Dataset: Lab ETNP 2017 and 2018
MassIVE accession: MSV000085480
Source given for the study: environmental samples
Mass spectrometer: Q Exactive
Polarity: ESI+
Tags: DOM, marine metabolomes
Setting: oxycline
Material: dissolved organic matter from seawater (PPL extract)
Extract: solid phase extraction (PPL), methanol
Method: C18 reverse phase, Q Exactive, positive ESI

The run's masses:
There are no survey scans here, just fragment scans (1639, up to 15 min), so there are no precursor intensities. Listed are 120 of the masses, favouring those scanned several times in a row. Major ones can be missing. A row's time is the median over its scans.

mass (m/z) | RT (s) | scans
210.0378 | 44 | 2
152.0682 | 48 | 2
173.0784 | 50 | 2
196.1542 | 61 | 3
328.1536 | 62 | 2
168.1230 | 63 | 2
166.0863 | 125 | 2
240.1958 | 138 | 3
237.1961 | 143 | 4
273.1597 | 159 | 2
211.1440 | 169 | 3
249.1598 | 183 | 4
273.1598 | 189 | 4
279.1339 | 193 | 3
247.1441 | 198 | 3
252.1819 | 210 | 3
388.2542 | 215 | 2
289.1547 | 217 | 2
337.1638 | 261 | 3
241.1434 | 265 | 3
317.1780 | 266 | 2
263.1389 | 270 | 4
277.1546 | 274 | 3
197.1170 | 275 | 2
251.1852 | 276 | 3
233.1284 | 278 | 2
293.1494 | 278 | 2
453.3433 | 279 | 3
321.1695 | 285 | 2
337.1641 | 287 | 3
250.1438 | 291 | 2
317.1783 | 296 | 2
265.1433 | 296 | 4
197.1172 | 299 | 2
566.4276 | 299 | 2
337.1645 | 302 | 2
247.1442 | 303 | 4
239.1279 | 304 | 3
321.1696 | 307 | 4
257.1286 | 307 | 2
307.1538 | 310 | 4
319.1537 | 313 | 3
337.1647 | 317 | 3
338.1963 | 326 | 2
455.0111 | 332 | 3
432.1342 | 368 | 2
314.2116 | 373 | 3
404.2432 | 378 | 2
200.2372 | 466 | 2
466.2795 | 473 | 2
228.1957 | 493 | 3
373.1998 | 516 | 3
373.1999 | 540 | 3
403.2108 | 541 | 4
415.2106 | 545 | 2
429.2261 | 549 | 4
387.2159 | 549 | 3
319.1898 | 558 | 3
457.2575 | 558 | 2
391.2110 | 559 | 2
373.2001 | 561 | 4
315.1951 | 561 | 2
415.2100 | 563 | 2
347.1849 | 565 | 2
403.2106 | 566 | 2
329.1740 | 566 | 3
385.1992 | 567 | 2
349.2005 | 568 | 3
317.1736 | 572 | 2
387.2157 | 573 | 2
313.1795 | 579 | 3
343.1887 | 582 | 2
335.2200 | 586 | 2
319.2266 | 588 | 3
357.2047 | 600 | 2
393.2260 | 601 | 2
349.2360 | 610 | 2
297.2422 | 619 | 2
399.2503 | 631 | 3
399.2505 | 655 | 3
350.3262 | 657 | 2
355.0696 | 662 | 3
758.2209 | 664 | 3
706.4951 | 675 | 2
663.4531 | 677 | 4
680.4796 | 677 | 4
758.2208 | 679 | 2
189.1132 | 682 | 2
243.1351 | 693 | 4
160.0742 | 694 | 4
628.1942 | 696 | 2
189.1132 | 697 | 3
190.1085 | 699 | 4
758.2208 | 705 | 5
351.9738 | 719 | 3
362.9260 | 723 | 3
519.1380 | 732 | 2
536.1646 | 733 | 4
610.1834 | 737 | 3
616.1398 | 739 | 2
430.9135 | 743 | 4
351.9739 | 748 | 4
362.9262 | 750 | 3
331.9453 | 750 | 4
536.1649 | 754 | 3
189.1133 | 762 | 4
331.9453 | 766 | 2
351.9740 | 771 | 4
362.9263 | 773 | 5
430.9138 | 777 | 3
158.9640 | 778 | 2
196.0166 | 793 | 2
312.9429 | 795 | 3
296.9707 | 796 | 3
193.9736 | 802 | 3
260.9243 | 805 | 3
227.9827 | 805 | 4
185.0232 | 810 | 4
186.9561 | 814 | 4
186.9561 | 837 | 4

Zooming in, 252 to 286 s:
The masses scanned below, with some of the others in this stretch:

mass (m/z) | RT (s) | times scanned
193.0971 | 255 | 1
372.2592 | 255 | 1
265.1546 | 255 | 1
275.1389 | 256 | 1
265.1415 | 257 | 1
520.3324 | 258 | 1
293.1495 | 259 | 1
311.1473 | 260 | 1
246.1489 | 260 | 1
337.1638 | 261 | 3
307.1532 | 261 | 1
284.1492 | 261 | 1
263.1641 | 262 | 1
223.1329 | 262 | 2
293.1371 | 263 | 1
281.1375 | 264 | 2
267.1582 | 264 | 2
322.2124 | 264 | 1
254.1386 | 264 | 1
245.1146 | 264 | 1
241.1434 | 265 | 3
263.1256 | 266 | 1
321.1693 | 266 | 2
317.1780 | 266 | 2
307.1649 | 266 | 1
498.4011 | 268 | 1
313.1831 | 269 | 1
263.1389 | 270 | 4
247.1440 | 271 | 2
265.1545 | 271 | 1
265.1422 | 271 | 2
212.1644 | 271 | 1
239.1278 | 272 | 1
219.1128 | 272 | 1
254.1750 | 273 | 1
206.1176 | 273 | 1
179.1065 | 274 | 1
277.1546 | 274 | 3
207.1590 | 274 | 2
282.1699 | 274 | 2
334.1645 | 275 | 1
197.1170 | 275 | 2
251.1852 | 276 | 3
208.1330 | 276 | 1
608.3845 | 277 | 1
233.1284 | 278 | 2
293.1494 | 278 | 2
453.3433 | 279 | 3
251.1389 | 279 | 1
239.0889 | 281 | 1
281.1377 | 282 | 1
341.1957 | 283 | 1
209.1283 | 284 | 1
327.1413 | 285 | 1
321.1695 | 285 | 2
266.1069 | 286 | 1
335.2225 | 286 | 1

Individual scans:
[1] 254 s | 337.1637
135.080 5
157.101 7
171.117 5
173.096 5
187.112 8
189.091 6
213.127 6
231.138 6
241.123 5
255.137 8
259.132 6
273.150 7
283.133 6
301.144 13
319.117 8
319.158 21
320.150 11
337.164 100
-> C18H25O6+; most likely C18H24O6 as [M+H]+. No structure assigned.
Fragment ions:
  135.080: C9H11O+
  157.101: C12H13+
  171.117: C13H15+
  173.096: C12H13O+
  187.112: C13H15O+
  189.091: C12H13O2+
  213.127: C15H17O+
  231.138: C15H19O2+
  241.123: C16H17O2+
  255.137: C17H19O2+
  273.150: C17H21O3+
  283.133: C18H19O3+
  301.144: C18H21O4+
  337.164: C18H25O6+ (precursor)

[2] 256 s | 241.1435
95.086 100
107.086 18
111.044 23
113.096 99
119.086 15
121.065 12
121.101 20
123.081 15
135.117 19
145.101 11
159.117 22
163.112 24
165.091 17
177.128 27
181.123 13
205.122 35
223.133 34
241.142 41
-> C13H21O4+; most likely C13H20O4 as [M+H]+. No structure assigned.
Fragment ions:
  95.086: C7H11+
  107.086: C8H11+
  111.044: C6H7O2+
  113.096: C7H13O+
  119.086: C9H11+
  121.065: C8H9O+
  121.101: C9H13+
  123.081: C8H11O+
  135.117: C10H15+
  145.101: C11H13+
  159.117: C12H15+
  163.112: C11H15O+
  165.091: C10H13O2+
  177.128: C12H17O+
  181.123: C11H17O2+
  205.122: C13H17O2+
  223.133: C13H19O3+
  241.142: C13H21O4+ (precursor)

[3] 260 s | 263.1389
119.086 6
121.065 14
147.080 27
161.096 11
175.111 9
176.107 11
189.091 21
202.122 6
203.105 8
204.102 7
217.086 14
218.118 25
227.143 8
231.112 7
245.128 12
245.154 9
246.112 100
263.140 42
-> Ion formula C14H19N2O3+; adduct and structure open.
Fragment ions:
  119.086: C9H11+
  121.065: C8H9O+
  147.080: C10H11O+
  161.096: C11H13O+
  175.111: C12H15O+
  176.107: C11H14NO+
  189.091: C12H13O2+
  202.122: C13H16NO+
  204.102: C12H14NO2+
  217.086: C13H13O3+
  218.118: C13H16NO2+
  231.112: C13H15N2O2+
  245.128: C14H17N2O2+
  246.112: C14H16NO3+
  263.140: C14H19N2O3+ (precursor)

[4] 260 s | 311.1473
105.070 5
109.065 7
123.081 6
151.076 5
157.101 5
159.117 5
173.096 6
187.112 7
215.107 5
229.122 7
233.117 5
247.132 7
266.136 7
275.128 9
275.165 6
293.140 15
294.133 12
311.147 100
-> Mass differences fit 2 H2O to 275.128, CH2O2 + H2O to 247.132. Low-mass fragments fit 159.117 C12H15+, 157.101 C12H13+, 151.076 C9H11O2+, 123.081 C8H11O+, 109.065 C7H9O+, 105.070 C8H9+.

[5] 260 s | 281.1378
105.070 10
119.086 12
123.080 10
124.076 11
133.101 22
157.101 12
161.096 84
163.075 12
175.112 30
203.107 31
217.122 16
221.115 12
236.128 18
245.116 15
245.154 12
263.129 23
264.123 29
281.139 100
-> C15H21O5+; most likely C15H20O5 as [M+H]+. No structure assigned.
Fragment ions:
  105.070: C8H9+
  119.086: C9H11+
  123.080: C8H11O+
  133.101: C10H13+
  157.101: C12H13+
  161.096: C11H13O+
  163.075: C10H11O2+
  175.112: C12H15O+
  203.107: C13H15O2+
  217.122: C14H17O2+
  281.139: C15H21O5+ (precursor)

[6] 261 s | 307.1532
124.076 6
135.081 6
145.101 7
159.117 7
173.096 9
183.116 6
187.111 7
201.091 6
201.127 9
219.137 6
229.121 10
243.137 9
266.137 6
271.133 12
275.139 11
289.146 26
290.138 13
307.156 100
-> Mass differences fit 2 H2O to 271.133, CH2O2 + H2O to 243.137, C6H10O5 to 145.101. Low-mass fragments fit 159.117 C12H15+, 145.101 C11H13+, 135.081 C9H11O+, 124.076 C7H10NO+.

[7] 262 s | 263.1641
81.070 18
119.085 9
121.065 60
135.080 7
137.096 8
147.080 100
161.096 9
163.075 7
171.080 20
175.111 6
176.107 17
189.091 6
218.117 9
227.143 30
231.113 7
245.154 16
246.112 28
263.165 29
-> C16H23O3+; most likely C16H22O3 as [M+H]+. No structure assigned.
Fragment ions:
  81.070: C6H9+
  119.085: C9H11+
  121.065: C8H9O+
  135.080: C9H11O+
  137.096: C9H13O+
  147.080: C10H11O+
  161.096: C11H13O+
  163.075: C10H11O2+
  175.111: C12H15O+
  189.091: C12H13O2+
  227.143: C16H19O+
  245.154: C16H21O2+
  263.165: C16H23O3+ (precursor)

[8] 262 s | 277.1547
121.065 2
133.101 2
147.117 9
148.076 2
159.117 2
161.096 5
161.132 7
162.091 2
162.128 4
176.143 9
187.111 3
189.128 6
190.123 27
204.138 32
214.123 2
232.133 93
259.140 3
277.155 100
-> Ion formula C15H21N2O3+; adduct and structure open.
Fragment ions:
  147.117: C11H15+
  161.096: C11H13O+
  161.132: C12H17+
  162.128: C11H16N+
  176.143: C12H18N+
  189.128: C13H17O+
  190.123: C12H16NO+
  204.138: C13H18NO+
  232.133: C14H18NO2+
  277.155: C15H21N2O3+ (precursor)

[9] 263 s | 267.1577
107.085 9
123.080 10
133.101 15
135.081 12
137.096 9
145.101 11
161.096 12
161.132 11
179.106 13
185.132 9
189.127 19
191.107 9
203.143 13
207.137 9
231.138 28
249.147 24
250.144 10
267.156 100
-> Mass differences fit H2O to 249.147, 2 H2O to 231.138, C2H4O2 to 207.137, CH2O2 + H2O to 203.143. Low-mass fragments fit 161.132 C12H17+, 145.101 C11H13+, 137.096 C9H13O+, 135.081 C9H11O+, 133.101 C10H13+, 123.080 C8H11O+, 107.085 C8H11+.

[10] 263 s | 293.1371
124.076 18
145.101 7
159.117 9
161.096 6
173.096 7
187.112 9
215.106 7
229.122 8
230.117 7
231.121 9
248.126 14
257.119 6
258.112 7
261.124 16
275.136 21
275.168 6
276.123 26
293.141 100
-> Mass differences fit CH2O2 + H2O to 229.122, C5H8O4 to 161.096. Low-mass fragments fit 159.117 C12H15+, 145.101 C11H13+, 124.076 C7H10NO+.

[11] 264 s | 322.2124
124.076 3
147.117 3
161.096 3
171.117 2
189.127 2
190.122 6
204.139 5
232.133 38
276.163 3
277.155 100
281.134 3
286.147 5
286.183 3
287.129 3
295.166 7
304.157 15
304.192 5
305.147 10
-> Mass differences fit C2H7N to 277.155. Candidate ion formulas, none certain: C17H28N3O3+ 0.26.

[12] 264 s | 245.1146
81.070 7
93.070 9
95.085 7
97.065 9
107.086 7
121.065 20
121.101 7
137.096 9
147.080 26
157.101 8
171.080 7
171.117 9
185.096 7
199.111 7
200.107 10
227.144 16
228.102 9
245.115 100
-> Low-mass fragments fit 137.096 C9H13O+, 121.101 C9H13+, 121.065 C8H9O+, 107.086 C8H11+, 97.065 C6H9O+, 95.085 C7H11+, 93.070 C7H9+, 81.070 C6H9+.

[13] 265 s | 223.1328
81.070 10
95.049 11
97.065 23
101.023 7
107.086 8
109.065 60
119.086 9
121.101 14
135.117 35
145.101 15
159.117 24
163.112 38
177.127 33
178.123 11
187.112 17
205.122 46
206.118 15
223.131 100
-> Appears at about the same time as scan 2, and the two masses fit one molecule, C13H20O4, as [M+H]+ there and [M+H-H2O]+ here. That would make the ion C13H19O3+.
Fragment ions:
  81.070: C6H9+
  95.049: C6H7O+
  97.065: C6H9O+
  101.023: C4H5O3+
  107.086: C8H11+
  109.065: C7H9O+
  119.086: C9H11+
  121.101: C9H13+
  135.117: C10H15+
  145.101: C11H13+
  159.117: C12H15+
  163.112: C11H15O+
  177.127: C12H17O+
  187.112: C13H15O+
  205.122: C13H17O2+
  223.131: C13H19O3+ (precursor)

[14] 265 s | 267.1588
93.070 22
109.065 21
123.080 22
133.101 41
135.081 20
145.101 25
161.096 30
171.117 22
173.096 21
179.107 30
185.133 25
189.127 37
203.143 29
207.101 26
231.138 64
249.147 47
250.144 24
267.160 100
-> Ion formula C15H23O4+; adduct and structure open.
Ranked candidates:
  Dihydroartemisinin, CC1CCC2C(C)C(O)OC3OC4(C)CCC1C32OO4 as [M+H-H2O]+: 5%
  CC1=COC2OC3(C)CCC4C(C)CCC1C24OO3 as [M+H]+: 5%
  other: 90%
Fragment ions:
  93.070: C7H9+
  109.065: C7H9O+
  123.080: C8H11O+
  133.101: C10H13+
  135.081: C9H11O+
  145.101: C11H13+
  161.096: C11H13O+
  171.117: C13H15+
  173.096: C12H13O+
  179.107: C11H15O2+
  185.133: C14H17+
  189.127: C13H17O+
  203.143: C14H19O+
  207.101: C12H15O3+
  231.138: C15H19O2+
  267.160: C15H23O4+ (precursor)

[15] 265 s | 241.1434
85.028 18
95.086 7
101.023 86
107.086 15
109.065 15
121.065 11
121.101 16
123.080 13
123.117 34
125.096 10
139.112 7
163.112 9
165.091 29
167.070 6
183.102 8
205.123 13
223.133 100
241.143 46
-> C13H21O4+; most likely C13H20O4 as [M+H]+. No structure assigned.
Fragment ions:
  85.028: C4H5O2+
  95.086: C7H11+
  101.023: C4H5O3+
  107.086: C8H11+
  109.065: C7H9O+
  121.065: C8H9O+
  121.101: C9H13+
  123.080: C8H11O+
  123.117: C9H15+
  125.096: C8H13O+
  139.112: C9H15O+
  163.112: C11H15O+
  165.091: C10H13O2+
  167.070: C9H11O3+
  183.102: C10H15O3+
  205.123: C13H17O2+
  223.133: C13H19O3+
  241.143: C13H21O4+ (precursor)

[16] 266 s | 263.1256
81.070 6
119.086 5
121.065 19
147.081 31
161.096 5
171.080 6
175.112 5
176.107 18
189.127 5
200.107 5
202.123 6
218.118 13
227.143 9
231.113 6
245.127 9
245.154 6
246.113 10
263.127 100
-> Appears at about the same time as scan 2, and together they fit one molecule, C13H20O4, as [M+H]+ there and [M+Na]+ here. Without that clue: Low-mass fragments fit 121.065 C8H9O+, 119.086 C9H11+, 81.070 C6H9+.

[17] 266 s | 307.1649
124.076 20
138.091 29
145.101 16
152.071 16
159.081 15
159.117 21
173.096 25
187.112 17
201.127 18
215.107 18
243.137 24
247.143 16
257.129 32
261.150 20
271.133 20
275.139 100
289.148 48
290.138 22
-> Mass differences fit NH3 to 290.138, CH4O to 275.139, C2H4O2 to 247.143. Low-mass fragments fit 159.117 C12H15+, 152.071 C8H10NO2+, 145.101 C11H13+, 138.091 C8H12NO+, 124.076 C7H10NO+.

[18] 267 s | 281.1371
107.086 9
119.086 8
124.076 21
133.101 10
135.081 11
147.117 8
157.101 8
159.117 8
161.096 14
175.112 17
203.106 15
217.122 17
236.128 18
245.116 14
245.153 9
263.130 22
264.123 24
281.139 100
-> C15H21O5+; most likely C15H20O5 as [M+H]+. No structure assigned.
Fragment ions:
  107.086: C8H11+
  119.086: C9H11+
  133.101: C10H13+
  135.081: C9H11O+
  147.117: C11H15+
  157.101: C12H13+
  159.117: C12H15+
  161.096: C11H13O+
  175.112: C12H15O+
  203.106: C13H15O2+
  217.122: C14H17O2+
  281.139: C15H21O5+ (precursor)

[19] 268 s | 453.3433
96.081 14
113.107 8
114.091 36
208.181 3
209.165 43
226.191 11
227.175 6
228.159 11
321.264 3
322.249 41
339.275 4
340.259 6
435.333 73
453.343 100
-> Ion formula C24H45N4O4+; adduct and structure open.
Fragment ions:
  96.081: C6H10N+
  113.107: C6H13N2+
  114.091: C6H12NO+
  208.181: C12H22N3+
  209.165: C12H21N2O+
  226.191: C12H24N3O+
  227.175: C12H23N2O2+
  228.159: C12H22NO3+
  322.249: C18H32N3O2+
  339.275: C18H35N4O2+
  340.259: C18H34N3O3+
  435.333: C24H43N4O3+
  453.343: C24H45N4O4+ (precursor)

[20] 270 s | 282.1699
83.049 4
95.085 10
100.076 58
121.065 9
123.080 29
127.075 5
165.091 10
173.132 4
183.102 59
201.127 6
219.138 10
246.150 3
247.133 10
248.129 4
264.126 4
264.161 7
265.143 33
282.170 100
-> Ion formula C15H24NO4+; adduct and structure open.
Fragment ions:
  83.049: C5H7O+
  95.085: C7H11+
  100.076: C5H10NO+
  121.065: C8H9O+
  123.080: C8H11O+
  127.075: C7H11O2+
  165.091: C10H13O2+
  173.132: C13H17+
  183.102: C10H15O3+
  201.127: C14H17O+
  219.138: C14H19O2+
  247.133: C15H19O3+
  248.129: C14H18NO3+
  265.143: C15H21O4+
  282.170: C15H24NO4+ (precursor)

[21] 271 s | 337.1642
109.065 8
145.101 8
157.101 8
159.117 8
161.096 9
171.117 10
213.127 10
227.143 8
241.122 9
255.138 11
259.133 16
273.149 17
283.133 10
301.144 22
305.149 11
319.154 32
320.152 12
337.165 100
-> C18H25O6+; most likely C18H24O6 as [M+H]+. No structure assigned.
Fragment ions:
  109.065: C7H9O+
  145.101: C11H13+
  157.101: C12H13+
  159.117: C12H15+
  161.096: C11H13O+
  171.117: C13H15+
  213.127: C15H17O+
  227.143: C16H19O+
  241.122: C16H17O2+
  255.138: C17H19O2+
  259.133: C16H19O3+
  273.149: C17H21O3+
  283.133: C18H19O3+
  301.144: C18H21O4+
  319.154: C18H23O5+
  337.165: C18H25O6+ (precursor)

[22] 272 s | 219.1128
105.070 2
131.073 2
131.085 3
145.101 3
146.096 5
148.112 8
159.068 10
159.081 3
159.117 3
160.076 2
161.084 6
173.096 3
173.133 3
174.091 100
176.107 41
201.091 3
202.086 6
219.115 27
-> C12H15N2O2+; most likely C12H14N2O2 as [M+H]+. No structure assigned. Class: Indoles and derivatives.
Fragment ions:
  146.096: C10H12N+
  148.112: C10H14N+
  159.068: C10H9NO+•
  174.091: C11H12NO+
  176.107: C11H14NO+
  202.086: C12H12NO2+
  219.115: C12H15N2O2+ (precursor)

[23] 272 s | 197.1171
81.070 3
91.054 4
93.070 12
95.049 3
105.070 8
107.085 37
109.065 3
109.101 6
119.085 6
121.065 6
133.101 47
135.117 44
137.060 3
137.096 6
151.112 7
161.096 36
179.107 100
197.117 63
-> Level 2: Loliolide | C11H16O3 | [M+H]+ | CC1(C)CC(O)CC2(C)OC(=O)C=C12.
Fragment ions:
  81.070: C6H9+
  91.054: C7H7+
  93.070: C7H9+
  95.049: C6H7O+
  105.070: C8H9+
  107.085: C8H11+
  109.065: C7H9O+
  109.101: C8H13+
  119.085: C9H11+
  121.065: C8H9O+
  133.101: C10H13+
  135.117: C10H15+
  137.060: C8H9O2+
  137.096: C9H13O+
  151.112: C10H15O+
  161.096: C11H13O+
  179.107: C11H15O2+
  197.117: C11H17O3+ (precursor)

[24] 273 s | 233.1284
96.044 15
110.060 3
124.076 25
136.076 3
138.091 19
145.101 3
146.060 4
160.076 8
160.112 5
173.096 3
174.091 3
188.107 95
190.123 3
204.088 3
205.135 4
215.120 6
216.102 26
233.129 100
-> Ion formula C13H17N2O2+; adduct and structure open.
Fragment ions:
  96.044: C5H6NO+
  124.076: C7H10NO+
  138.091: C8H12NO+
  146.060: C9H8NO+
  160.076: C10H10NO+
  160.112: C11H14N+
  188.107: C12H14NO+
  216.102: C13H14NO2+
  233.129: C13H17N2O2+ (precursor)

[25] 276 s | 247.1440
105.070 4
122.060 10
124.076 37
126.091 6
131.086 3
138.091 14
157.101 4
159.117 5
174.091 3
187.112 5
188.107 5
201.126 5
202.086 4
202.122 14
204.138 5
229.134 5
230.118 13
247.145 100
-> Ion formula C14H19N2O2+; adduct and structure open.
Fragment ions:
  105.070: C8H9+
  122.060: C7H8NO+
  124.076: C7H10NO+
  126.091: C7H12NO+
  131.086: C10H11+
  138.091: C8H12NO+
  157.101: C12H13+
  159.117: C12H15+
  174.091: C11H12NO+
  187.112: C13H15O+
  188.107: C12H14NO+
  202.086: C12H12NO2+
  202.122: C13H16NO+
  204.138: C13H18NO+
  229.134: C14H17N2O+
  230.118: C14H16NO2+
  247.145: C14H19N2O2+ (precursor)

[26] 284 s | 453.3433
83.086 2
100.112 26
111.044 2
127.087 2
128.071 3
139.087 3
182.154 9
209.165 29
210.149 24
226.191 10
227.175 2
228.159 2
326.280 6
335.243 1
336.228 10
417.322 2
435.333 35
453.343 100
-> Ion formula C24H45N4O4+; adduct and structure open.
Fragment ions:
  83.086: C6H11+
  100.112: C6H14N+
  111.044: C6H7O2+
  127.087: C6H11N2O+
  128.071: C6H10NO2+
  139.087: C7H11N2O+
  182.154: C11H20NO+
  209.165: C12H21N2O+
  210.149: C12H20NO2+
  226.191: C12H24N3O+
  227.175: C12H23N2O2+
  228.159: C12H22NO3+
  326.280: C18H36N3O2+
  335.243: C18H31N4O2+
  336.228: C18H30N3O3+
  417.322: C24H41N4O2+
  435.333: C24H43N4O3+
  453.343: C24H45N4O4+ (precursor)

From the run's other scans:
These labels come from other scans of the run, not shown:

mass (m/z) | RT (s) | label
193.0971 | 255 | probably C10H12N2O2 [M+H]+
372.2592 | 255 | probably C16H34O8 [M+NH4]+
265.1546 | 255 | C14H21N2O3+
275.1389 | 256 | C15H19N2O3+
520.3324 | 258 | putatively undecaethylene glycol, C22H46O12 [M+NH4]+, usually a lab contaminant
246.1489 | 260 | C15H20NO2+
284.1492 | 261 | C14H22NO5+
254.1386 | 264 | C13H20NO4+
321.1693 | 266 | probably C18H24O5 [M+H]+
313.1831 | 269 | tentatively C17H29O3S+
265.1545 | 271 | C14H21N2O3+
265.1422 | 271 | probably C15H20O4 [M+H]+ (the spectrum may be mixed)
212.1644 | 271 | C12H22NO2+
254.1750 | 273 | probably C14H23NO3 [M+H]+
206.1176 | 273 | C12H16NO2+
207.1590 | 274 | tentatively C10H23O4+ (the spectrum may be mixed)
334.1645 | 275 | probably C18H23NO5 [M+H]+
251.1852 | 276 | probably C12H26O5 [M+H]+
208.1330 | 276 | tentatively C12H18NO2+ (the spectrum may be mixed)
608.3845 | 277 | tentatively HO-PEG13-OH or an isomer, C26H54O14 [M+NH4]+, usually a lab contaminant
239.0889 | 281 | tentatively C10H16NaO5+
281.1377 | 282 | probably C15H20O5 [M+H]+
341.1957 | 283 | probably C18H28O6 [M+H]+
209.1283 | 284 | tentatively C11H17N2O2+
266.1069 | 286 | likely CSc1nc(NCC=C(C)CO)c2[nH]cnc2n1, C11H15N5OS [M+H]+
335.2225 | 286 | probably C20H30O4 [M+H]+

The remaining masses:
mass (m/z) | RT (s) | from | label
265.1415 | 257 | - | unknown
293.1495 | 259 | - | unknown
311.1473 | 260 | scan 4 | unknown
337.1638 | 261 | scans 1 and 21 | probably C18H24O6 [M+H]+
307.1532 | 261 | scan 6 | unknown
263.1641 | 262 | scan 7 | probably C16H22O3 [M+H]+
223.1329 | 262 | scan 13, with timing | probably [M+H-H2O]+ of the molecule that gives 241.1434 (C13H20O4)
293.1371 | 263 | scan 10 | unknown
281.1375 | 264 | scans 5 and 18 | probably C15H20O5 [M+H]+
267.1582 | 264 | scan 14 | C15H23O4+
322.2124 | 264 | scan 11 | unknown
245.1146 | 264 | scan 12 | unknown
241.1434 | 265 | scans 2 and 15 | probably C13H20O4 [M+H]+
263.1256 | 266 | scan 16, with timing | probably [M+Na]+ of the molecule that gives 241.1434 (C13H20O4)
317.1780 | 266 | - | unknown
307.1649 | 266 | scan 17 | unknown
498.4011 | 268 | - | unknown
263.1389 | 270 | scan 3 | C14H19N2O3+
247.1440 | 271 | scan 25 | C14H19N2O2+
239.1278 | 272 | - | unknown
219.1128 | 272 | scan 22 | probably C12H14N2O2 [M+H]+
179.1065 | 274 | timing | probably [M+H-H2O]+ of the molecule that gives 197.1170 (putatively Loliolide)
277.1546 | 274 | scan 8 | C15H21N2O3+
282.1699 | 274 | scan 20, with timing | probably [M+NH4]+ of the molecule that gives 265.1422 (C15H20O4)
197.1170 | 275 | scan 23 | putatively Loliolide, C11H16O3 [M+H]+
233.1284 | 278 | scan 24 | C13H17N2O2+
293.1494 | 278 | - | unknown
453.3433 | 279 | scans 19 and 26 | C24H45N4O4+
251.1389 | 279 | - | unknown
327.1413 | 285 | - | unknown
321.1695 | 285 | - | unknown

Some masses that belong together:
- At 265 s, 3 masses probably come from one molecule, C13H20O4: 241.1434 [M+H]+, 263.1256 [M+Na]+ and 223.1329 [M+H-H2O]+.
- At 271 s, 2 masses probably come from one molecule, C15H20O4: 265.1422 [M+H]+ and 282.1699 [M+NH4]+.
- At 275 s, 2 masses probably come from one molecule, putatively Loliolide (C11H16O3): 197.1170 [M+H]+ and 179.1065 [M+H-H2O]+.